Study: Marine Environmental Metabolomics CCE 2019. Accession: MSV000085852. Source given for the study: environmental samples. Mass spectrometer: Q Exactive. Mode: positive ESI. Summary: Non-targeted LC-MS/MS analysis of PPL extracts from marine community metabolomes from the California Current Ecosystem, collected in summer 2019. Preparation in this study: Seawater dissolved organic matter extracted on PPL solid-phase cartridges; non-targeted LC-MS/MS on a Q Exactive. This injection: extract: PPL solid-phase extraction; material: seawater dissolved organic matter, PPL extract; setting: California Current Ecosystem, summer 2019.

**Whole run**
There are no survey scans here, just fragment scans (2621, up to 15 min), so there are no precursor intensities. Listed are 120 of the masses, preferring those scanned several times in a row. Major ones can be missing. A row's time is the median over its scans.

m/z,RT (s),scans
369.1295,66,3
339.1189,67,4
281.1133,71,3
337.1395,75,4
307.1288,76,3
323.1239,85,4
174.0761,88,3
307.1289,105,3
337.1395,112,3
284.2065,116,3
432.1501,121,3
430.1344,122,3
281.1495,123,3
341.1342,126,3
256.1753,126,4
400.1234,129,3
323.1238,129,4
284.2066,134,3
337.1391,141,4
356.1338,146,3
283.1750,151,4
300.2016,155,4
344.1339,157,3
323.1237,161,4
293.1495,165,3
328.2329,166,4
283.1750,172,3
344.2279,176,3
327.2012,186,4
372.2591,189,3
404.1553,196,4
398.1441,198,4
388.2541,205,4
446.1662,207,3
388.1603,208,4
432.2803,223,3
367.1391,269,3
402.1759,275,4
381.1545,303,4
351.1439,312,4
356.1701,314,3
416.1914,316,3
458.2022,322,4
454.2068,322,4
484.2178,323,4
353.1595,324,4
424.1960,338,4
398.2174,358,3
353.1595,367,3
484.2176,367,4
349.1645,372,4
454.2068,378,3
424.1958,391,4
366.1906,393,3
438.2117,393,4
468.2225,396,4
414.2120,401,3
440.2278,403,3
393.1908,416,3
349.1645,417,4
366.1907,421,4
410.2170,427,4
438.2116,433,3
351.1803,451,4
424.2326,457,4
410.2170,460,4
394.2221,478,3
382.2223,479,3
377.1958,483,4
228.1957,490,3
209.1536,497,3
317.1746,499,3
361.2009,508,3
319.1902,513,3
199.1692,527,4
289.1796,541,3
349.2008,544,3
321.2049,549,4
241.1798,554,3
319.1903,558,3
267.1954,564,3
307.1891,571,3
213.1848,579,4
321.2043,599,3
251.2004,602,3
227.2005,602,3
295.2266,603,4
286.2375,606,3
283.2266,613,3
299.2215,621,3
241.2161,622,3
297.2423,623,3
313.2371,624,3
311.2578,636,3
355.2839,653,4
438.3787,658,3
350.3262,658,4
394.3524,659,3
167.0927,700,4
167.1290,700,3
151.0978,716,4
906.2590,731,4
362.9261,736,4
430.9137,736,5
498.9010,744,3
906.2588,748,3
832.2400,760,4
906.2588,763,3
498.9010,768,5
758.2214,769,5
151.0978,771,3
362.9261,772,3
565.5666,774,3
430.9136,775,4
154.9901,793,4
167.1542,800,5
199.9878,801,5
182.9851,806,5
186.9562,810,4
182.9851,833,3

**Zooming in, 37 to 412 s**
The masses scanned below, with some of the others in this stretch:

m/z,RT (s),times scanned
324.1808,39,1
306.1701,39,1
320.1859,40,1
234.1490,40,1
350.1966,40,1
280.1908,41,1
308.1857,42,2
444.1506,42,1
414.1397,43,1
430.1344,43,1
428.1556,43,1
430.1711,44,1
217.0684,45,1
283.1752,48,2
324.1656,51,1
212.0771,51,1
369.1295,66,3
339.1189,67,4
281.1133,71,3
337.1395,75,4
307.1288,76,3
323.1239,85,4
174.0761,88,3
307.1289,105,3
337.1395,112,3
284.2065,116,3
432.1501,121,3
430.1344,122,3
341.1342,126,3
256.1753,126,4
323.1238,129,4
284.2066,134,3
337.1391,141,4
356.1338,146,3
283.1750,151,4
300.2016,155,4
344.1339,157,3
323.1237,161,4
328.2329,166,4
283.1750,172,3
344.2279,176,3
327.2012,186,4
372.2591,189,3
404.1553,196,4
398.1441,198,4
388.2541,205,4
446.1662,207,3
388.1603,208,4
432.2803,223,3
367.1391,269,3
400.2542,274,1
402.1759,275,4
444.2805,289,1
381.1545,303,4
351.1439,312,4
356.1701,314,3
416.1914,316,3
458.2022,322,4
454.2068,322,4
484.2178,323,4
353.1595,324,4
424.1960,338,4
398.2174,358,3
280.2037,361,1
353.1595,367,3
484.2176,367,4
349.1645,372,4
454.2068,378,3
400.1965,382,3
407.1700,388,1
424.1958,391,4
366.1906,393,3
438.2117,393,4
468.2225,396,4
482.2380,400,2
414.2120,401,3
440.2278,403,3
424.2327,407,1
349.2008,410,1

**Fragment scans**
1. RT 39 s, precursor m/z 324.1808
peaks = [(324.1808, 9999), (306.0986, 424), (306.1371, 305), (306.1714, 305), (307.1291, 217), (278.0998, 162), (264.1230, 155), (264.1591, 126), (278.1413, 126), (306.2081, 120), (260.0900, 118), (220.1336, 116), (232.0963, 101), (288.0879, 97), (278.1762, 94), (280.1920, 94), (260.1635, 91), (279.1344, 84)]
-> The ion is C17H26NO5+. This ion alone may not settle the call.

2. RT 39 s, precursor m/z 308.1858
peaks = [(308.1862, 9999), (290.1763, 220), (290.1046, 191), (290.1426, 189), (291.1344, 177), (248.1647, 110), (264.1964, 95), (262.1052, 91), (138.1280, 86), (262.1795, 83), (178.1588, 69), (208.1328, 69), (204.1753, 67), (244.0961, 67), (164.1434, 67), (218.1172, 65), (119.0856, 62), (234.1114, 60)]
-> Tentative composition C17H26NO4+.
Peak assignments: m/z 308.1862 precursor; m/z 290.1763 C17H24NO3+ loss of H2O; m/z 264.1964 C16H26NO2+ loss of CO2; m/z 248.1647 C15H22NO2+ loss of C2H4O2; m/z 218.1172 C13H16NO2+ loss of C4H10O2; m/z 204.1753 C14H22N+ loss of C3H4O4; m/z 178.1588 C12H20N+ loss of C5H6O4; m/z 164.1434 C11H18N+ loss of C6H8O4; m/z 138.1280 C9H16N+ loss of C8H10O4; m/z 119.0856 C9H11+ loss of C8H15NO4

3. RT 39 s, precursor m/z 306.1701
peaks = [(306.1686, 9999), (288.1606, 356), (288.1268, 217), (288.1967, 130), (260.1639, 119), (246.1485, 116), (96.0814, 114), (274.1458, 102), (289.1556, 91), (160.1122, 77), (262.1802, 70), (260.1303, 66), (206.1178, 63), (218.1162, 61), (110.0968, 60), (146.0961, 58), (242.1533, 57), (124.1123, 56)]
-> Neutral losses: H2O to 288.1606, CH4O to 274.1458, CO2 to 262.1802, C6H10O4 to 160.1122. Fragments with one fitting formula: 160.1122 C11H14N+, 124.1123 C8H14N+, 110.0968 C7H12N+, 96.0814 C6H10N+.

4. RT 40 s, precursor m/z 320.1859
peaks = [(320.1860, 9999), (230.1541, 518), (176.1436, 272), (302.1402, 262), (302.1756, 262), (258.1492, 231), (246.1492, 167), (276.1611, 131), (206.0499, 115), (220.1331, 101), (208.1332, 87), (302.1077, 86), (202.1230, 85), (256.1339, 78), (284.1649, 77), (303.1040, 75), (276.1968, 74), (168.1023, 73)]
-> Tentative composition C18H26NO4+.
Peak assignments: m/z 320.1860 precursor; m/z 302.1756 C18H24NO3+ loss of H2O; m/z 284.1649 C18H22NO2+ loss of 2 H2O; m/z 276.1968 C17H26NO2+ loss of CO2; m/z 276.1611 C16H22NO3+ loss of C2H4O; m/z 258.1492 C16H20NO2+ loss of C2H6O2; m/z 256.1339 C16H18NO2+; m/z 246.1492 C15H20NO2+ loss of C3H6O2; m/z 230.1541 C15H20NO+ loss of C3H6O3; m/z 220.1331 C13H18NO2+ loss of C5H8O2; m/z 208.1332 C12H18NO2+ loss of C6H8O2; m/z 202.1230 C13H16NO+ loss of C5H10O3; m/z 176.1436 C12H18N+ loss of C6H8O4; m/z 168.1023 C9H14NO2+ loss of C9H12O2

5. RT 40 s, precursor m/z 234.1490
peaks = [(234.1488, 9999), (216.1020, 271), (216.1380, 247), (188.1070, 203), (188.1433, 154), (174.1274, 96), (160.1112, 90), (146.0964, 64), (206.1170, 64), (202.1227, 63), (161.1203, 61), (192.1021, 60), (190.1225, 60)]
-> The ion is C14H20NO2+.
Peak assignments: m/z 234.1488 precursor; m/z 216.1380 C14H18NO+ loss of H2O; m/z 202.1227 C13H16NO+ loss of CH4O; m/z 192.1021 C11H14NO2+ loss of C3H6; m/z 190.1225 C12H16NO+ loss of C2H4O; m/z 188.1433 C13H18N+ loss of CH2O2; m/z 188.1070 C12H14NO+ loss of C2H6O; m/z 174.1274 C12H16N+ loss of C2H4O2; m/z 161.1203 C11H15N+•; m/z 146.0964 C10H12N+ loss of C4H8O2

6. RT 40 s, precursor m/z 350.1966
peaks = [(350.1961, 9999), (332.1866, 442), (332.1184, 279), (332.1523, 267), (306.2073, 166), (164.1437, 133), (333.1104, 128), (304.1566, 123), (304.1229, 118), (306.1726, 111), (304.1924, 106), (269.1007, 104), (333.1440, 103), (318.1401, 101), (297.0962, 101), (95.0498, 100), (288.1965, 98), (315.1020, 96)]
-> Tentative composition C19H28NO5+.
Peak assignments: m/z 350.1961 precursor; m/z 332.1866 C19H26NO4+ loss of H2O; m/z 306.2073 C18H28NO3+ loss of CO2; m/z 304.1924 C18H26NO3+ loss of CH2O2; m/z 288.1965 C18H26NO2+ loss of CH2O3; m/z 164.1437 C11H18N+ loss of C8H10O5; m/z 95.0498 C6H7O+

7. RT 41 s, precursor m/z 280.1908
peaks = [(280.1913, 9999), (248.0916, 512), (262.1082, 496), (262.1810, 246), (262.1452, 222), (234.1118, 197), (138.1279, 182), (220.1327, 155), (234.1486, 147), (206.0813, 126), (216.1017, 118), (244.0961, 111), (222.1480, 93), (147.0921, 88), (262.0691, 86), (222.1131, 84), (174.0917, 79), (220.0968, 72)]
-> The ion is C16H26NO3+. This ion alone may not settle the call.

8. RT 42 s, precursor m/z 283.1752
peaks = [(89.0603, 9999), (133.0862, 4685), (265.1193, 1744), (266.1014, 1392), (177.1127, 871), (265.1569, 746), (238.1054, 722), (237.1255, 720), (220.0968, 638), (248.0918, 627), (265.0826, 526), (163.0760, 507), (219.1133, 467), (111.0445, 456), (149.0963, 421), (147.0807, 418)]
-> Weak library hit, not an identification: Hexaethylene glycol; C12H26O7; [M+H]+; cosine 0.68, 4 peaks. Candidate ion formulas, none certain: C12H27O7+ 0.42. Fragments with one fitting formula: 89.0603 C4H9O2+.

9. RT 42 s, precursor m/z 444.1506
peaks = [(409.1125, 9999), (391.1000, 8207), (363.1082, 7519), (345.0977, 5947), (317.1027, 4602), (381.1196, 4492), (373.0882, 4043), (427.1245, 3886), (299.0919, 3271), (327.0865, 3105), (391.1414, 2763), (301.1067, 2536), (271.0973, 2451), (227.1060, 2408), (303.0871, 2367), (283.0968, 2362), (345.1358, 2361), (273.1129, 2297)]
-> Ion C19H26NO11+, likely [M+NH4]+ of C19H22O11; structure open.
Peak assignments: m/z 427.1245 C19H23O11+ loss of NH3; m/z 381.1196 C18H21O9+ loss of CH5NO2; m/z 363.1082 C18H19O8+; m/z 345.0977 C18H17O7+; m/z 327.0865 C18H15O6+; m/z 317.1027 C17H17O6+; m/z 303.0871 C16H15O6+; m/z 299.0919 C17H15O5+; m/z 283.0968 C17H15O4+; m/z 273.1129 C16H17O4+ loss of C3H9NO7; m/z 271.0973 C16H15O4+

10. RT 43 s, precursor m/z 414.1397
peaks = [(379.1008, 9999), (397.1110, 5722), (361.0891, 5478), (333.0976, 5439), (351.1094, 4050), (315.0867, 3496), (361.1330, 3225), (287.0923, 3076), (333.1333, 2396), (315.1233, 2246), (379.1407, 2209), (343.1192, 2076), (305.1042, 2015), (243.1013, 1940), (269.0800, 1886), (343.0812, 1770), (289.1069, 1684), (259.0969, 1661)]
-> Ion C18H24NO10+, likely [M+NH4]+ of C18H20O10; structure open.

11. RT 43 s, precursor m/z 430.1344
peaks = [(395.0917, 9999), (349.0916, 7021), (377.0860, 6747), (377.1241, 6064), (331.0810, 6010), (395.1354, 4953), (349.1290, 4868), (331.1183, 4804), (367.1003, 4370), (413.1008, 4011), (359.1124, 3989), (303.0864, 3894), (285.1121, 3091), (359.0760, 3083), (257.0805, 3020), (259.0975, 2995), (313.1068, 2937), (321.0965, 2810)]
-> Ion C18H24NO11+, likely [M+NH4]+ of C18H20O11; structure open.

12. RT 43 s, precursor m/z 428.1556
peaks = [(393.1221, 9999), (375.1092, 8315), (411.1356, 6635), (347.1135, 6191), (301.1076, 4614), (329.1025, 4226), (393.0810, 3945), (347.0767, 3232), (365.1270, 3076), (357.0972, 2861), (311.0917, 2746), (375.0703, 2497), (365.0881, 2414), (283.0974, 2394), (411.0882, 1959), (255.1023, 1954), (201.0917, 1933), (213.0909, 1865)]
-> Ion C19H26NO10+, likely [M+NH4]+ of C19H22O10; structure open. This scan alone may not settle the call.
Peak assignments: m/z 375.1092 C19H19O8+ loss of 2 H2O + NH3; m/z 365.0881 C17H17O9+; m/z 357.0972 C19H17O7+; m/z 347.1135 C18H19O7+; m/z 347.0767 C17H15O8+; m/z 329.1025 C18H17O6+; m/z 311.0917 C18H15O5+; m/z 301.1076 C17H17O5+; m/z 283.0974 C17H15O4+; m/z 255.1023 C16H15O3+; m/z 213.0909 C14H13O2+; m/z 201.0917 C13H13O2+

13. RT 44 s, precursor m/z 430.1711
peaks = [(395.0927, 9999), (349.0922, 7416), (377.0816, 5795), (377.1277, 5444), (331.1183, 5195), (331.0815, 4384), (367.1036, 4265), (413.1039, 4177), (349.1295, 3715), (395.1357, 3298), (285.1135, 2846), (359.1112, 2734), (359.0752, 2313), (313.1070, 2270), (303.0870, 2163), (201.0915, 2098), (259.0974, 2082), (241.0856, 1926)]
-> Ion C19H28NO10+, likely [M+NH4]+ of C19H24O10; structure open.
Peak assignments: m/z 395.1357 C19H23O9+ loss of H2O + NH3; m/z 367.1036 C17H19O9+; m/z 349.1295 C18H21O7+; m/z 349.0922 C17H17O8+; m/z 331.1183 C18H19O6+; m/z 331.0815 C17H15O7+; m/z 313.1070 C18H17O5+; m/z 303.0870 C16H15O6+; m/z 285.1135 C17H17O4+; m/z 201.0915 C13H13O2+

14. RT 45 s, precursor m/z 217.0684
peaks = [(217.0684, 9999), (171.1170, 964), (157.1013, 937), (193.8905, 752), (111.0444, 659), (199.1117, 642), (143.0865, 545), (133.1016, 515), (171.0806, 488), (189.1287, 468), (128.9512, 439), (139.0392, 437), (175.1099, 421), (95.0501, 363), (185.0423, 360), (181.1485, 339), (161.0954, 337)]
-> Tentative composition C7H14NaO6+. This scan alone may not settle the call.

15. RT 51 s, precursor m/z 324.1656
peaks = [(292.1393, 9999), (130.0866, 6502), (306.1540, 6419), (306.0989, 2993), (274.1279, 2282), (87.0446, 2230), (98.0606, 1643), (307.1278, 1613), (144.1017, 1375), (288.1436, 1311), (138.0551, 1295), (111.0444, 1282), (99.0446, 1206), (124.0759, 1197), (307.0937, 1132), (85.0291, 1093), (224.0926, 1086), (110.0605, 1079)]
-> Ion C13H26NO8+, likely [M+H]+ of C13H25NO8; structure open.
Peak assignments: m/z 292.1393 C12H22NO7+ loss of CH4O; m/z 224.0926 C11H14NO4+; m/z 144.1017 C7H14NO2+ loss of C6H12O6; m/z 138.0551 C7H8NO2+; m/z 130.0866 C6H12NO2+ loss of C7H14O6; m/z 124.0759 C7H10NO+; m/z 111.0444 C6H7O2+; m/z 110.0605 C6H8NO+; m/z 99.0446 C5H7O2+; m/z 98.0606 C5H8NO+; m/z 87.0446 C4H7O2+; m/z 85.0291 C4H5O2+

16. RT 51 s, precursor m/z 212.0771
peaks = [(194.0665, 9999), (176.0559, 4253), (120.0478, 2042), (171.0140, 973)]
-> Tentative composition C6H14NO7+. This ion alone may not settle the call.
Peak assignments: m/z 194.0665 C6H12NO6+ loss of H2O; m/z 176.0559 C6H10NO5+ loss of 2 H2O

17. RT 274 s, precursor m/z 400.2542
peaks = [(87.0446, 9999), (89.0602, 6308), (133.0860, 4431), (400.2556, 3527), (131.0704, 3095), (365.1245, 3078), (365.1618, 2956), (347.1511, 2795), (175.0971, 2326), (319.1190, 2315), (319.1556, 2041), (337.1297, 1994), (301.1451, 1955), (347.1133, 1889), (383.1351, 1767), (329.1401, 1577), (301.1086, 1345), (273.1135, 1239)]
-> Ion C17H38NO9+, likely [M+NH4]+ of C17H34O9; structure open.

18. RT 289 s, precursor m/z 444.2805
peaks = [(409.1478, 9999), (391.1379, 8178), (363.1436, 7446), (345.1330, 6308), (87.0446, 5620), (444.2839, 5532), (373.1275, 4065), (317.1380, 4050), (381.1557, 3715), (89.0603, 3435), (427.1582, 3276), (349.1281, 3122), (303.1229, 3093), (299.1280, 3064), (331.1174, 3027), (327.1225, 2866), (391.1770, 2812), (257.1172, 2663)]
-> Ion C19H42NO10+, likely [M+NH4]+ of C19H38O10; structure open. Some main peaks are unassigned, so the spectrum may be mixed.

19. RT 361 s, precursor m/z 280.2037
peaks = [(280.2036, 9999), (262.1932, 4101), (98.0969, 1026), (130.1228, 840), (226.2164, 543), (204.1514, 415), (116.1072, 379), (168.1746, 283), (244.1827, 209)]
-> Candidate ion formulas, none certain: C14H31ClNO2+ 0.20. Neutral losses: H2O to 262.1932. Fragments with one fitting formula: 130.1228 C7H16NO+, 116.1072 C6H14NO+, 98.0969 C6H12N+.

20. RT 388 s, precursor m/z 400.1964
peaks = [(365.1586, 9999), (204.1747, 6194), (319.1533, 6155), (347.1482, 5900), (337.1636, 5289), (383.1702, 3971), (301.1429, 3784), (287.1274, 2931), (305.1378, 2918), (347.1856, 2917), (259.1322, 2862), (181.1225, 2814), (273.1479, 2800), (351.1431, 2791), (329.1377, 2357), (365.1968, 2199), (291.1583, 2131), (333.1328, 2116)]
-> The ion is C19H30NO8+. This scan alone may not settle the call.

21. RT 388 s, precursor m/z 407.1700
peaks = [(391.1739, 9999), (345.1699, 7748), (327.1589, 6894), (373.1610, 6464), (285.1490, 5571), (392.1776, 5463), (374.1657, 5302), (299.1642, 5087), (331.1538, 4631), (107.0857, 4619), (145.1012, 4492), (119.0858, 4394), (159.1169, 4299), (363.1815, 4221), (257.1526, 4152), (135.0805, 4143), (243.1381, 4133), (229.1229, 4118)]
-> Ion C21H27O8+, likely [M+H]+ of C21H26O8; structure open.
Peak assignments: m/z 363.1815 C20H27O6+ loss of CO2; m/z 345.1699 C20H25O5+ loss of CH2O3; m/z 299.1642 C19H23O3+ loss of C2H4O5; m/z 285.1490 C18H21O3+ loss of C3H6O5; m/z 243.1381 C16H19O2+ loss of C5H8O6; m/z 229.1229 C15H17O2+ loss of C6H10O6; m/z 159.1169 C12H15+; m/z 135.0805 C9H11O+; m/z 119.0858 C9H11+; m/z 107.0857 C8H11+

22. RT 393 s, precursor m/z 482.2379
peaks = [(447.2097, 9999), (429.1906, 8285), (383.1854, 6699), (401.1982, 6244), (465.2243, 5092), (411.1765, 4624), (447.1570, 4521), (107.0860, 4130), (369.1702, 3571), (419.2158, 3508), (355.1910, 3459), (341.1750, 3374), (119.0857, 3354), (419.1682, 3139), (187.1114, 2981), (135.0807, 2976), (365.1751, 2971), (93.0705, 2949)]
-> The ion is C24H36NO9+.
Peak assignments: m/z 429.1906 C24H29O7+ loss of 2 H2O + NH3; m/z 419.2158 C19H33NO9+•; m/z 401.1982 C23H29O6+; m/z 383.1854 C23H27O5+; m/z 369.1702 C22H25O5+; m/z 365.1751 C23H25O4+; m/z 355.1910 C22H27O4+; m/z 341.1750 C21H25O4+; m/z 187.1114 C13H15O+; m/z 135.0807 C9H11O+; m/z 119.0857 C9H11+; m/z 107.0860 C8H11+; m/z 93.0705 C7H9+

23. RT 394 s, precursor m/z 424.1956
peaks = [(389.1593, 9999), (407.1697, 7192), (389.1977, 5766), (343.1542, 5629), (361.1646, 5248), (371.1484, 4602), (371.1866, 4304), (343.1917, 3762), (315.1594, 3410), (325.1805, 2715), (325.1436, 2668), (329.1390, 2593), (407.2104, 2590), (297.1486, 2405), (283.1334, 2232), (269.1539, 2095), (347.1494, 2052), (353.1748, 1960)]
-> Appears at about the same time as scan 21, and together they fit one molecule, C21H26O8, as [M+H]+ there and [M+NH4]+ here. The ion is then C21H30NO8+.
Peak assignments: m/z 361.1646 C20H25O6+ loss of CH5NO2; m/z 347.1494 C19H23O6+ loss of C2H7NO2; m/z 343.1542 C20H23O5+; m/z 329.1390 C19H21O5+; m/z 325.1436 C20H21O4+; m/z 315.1594 C19H23O4+ loss of C2H7NO4; m/z 297.1486 C19H21O3+; m/z 283.1334 C18H19O3+; m/z 269.1539 C18H21O2+ loss of C3H9NO6

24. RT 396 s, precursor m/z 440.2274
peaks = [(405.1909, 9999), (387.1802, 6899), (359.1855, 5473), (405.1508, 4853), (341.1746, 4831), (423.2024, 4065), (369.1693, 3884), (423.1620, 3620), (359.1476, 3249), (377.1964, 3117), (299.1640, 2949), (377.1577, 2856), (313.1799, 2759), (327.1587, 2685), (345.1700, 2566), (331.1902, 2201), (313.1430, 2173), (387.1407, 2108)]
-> Ion C22H34NO8+, likely [M+NH4]+ of C22H30O8; structure open.

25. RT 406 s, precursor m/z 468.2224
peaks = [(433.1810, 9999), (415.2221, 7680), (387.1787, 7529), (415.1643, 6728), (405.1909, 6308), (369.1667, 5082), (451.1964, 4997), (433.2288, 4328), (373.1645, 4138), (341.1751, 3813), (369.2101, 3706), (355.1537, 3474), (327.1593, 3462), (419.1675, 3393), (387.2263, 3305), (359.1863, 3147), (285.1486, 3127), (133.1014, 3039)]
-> The ion is C23H34NO9+.
Peak assignments: m/z 451.1964 C23H31O9+ loss of NH3; m/z 415.2221 C20H33NO8+•; m/z 405.1909 C22H29O7+ loss of CH5NO2; m/z 373.1645 C21H25O6+; m/z 359.1863 C21H27O5+ loss of C2H7NO4; m/z 341.1751 C21H25O4+; m/z 327.1593 C20H23O4+; m/z 285.1486 C18H21O3+ loss of C5H13NO6

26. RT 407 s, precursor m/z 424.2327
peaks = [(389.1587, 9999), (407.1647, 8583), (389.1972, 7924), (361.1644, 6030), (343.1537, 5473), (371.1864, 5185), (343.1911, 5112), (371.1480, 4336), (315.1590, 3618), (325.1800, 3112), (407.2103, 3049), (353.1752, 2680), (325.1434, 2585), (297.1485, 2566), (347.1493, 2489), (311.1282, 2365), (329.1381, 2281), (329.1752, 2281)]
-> Ion C22H34NO7+, likely [M+NH4]+ of C22H30O7; structure open.
Peak assignments: m/z 389.1972 C22H29O6+ loss of H2O + NH3; m/z 371.1864 C22H27O5+ loss of 2 H2O + NH3; m/z 353.1752 C22H25O4+; m/z 347.1493 C19H23O6+; m/z 343.1911 C21H27O4+; m/z 329.1752 C20H25O4+; m/z 325.1800 C21H25O3+; m/z 325.1434 C20H21O4+; m/z 315.1590 C19H23O4+; m/z 311.1282 C19H19O4+; m/z 297.1485 C19H21O3+

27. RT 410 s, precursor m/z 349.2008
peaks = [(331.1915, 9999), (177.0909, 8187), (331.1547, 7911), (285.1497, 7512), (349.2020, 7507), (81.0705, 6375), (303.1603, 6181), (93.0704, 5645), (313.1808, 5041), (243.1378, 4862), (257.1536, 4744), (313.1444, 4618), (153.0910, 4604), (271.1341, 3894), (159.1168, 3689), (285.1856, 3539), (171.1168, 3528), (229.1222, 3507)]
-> Ion C20H29O5+, likely [M+H]+ of C20H28O5; structure open.
Peak assignments: m/z 349.2020 precursor; m/z 331.1915 C20H27O4+ loss of H2O; m/z 313.1808 C20H25O3+ loss of 2 H2O; m/z 303.1603 C18H23O4+ loss of C2H6O; m/z 285.1856 C19H25O2+ loss of CH2O2 + H2O; m/z 285.1497 C18H21O3+; m/z 271.1341 C17H19O3+; m/z 257.1536 C17H21O2+ loss of C3H8O3; m/z 243.1378 C16H19O2+ loss of C4H10O3; m/z 229.1222 C15H17O2+ loss of C5H12O3; m/z 177.0909 C11H13O2+ loss of C9H16O3; m/z 171.1168 C13H15+ loss of C7H14O5; m/z 159.1168 C12H15+ loss of C8H14O5; m/z 153.0910 C9H13O2+ loss of C11H16O3; m/z 93.0704 C7H9+; m/z 81.0705 C6H9+

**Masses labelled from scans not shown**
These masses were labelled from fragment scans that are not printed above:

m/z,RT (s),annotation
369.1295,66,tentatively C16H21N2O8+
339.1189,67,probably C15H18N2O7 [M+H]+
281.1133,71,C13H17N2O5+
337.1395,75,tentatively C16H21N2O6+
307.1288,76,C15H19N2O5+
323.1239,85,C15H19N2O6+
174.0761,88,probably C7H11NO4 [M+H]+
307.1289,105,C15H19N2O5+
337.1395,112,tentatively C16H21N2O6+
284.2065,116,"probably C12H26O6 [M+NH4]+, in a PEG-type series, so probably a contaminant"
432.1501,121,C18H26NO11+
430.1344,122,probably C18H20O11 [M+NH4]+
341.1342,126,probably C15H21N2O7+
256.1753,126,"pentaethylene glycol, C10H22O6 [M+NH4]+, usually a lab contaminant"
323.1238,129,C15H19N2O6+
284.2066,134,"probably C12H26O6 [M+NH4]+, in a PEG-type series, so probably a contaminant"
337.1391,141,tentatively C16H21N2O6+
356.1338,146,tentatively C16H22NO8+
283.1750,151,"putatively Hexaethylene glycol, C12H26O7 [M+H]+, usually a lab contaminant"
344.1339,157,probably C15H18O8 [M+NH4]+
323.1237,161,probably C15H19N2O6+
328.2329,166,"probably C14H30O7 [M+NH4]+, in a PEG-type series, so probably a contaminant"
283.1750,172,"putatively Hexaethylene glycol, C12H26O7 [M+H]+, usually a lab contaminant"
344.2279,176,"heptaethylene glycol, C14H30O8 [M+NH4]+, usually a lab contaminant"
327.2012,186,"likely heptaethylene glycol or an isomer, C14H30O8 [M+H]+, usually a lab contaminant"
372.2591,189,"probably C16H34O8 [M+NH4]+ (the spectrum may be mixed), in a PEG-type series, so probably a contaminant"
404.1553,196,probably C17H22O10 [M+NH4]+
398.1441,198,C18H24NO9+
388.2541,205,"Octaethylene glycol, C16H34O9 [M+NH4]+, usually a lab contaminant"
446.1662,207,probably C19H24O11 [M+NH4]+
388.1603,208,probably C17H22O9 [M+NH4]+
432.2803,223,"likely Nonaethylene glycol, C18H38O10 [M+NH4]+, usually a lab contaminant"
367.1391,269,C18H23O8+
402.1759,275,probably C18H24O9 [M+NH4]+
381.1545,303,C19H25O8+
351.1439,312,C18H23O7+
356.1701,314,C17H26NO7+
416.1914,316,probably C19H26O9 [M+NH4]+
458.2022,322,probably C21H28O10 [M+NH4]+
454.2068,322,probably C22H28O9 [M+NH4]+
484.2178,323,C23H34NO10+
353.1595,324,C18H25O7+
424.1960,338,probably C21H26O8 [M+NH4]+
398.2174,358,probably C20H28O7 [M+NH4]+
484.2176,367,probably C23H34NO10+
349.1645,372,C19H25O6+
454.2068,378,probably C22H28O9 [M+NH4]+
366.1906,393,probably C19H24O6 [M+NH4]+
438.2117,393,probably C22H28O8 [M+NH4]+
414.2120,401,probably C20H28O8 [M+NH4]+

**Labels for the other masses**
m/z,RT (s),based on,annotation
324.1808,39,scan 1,probably C17H26NO5+
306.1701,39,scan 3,not assigned
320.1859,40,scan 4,tentatively C18H26NO4+
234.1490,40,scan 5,C14H20NO2+
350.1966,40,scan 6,tentatively C19H28NO5+
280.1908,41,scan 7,probably C16H26NO3+
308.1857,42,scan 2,tentatively C17H26NO4+
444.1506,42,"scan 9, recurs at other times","probably C19H22O11 [M+NH4]+ (perhaps background, or a peak's tail)"
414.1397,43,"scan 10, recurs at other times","probably C18H20O10 [M+NH4]+ (perhaps background, or a peak's tail)"
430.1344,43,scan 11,probably C18H20O11 [M+NH4]+
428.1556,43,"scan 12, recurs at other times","probably C19H22O10 [M+NH4]+ (perhaps background, or a peak's tail)"
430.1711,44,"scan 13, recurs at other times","probably C19H24O10 [M+NH4]+ (perhaps background, or a peak's tail)"
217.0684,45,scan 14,tentatively C7H14NaO6+
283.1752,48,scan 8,not assigned
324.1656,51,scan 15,probably C13H25NO8 [M+H]+
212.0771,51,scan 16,tentatively C6H14NO7+
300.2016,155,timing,"probably [M+NH4]+ of the molecule that gives 283.1750 (putatively Hexaethylene glycol), usually a lab contaminant"
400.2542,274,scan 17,probably C17H34O9 [M+NH4]+
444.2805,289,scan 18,probably C19H38O10 [M+NH4]+ (the spectrum may be mixed)
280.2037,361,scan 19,not assigned
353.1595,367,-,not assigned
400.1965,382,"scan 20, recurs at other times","probably C19H30NO8+ (perhaps background, or a peak's tail)"
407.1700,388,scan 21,probably C21H26O8 [M+H]+
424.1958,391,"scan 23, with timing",probably [M+NH4]+ of the molecule that gives 407.1700 (C21H26O8)
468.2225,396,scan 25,C23H34NO9+
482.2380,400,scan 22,C24H36NO9+
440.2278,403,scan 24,probably C22H30O8 [M+NH4]+
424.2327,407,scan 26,probably C22H30O7 [M+NH4]+
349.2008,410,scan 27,probably C20H28O5 [M+H]+

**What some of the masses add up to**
- At 151 s, 2 masses probably come from one molecule, putatively Hexaethylene glycol (C12H26O7), usually a lab contaminant: 283.1750 [M+H]+ and 300.2016 [M+NH4]+.
- At 388 s, 2 masses probably come from one molecule, C21H26O8: 407.1700 [M+H]+ and 424.1958 [M+NH4]+.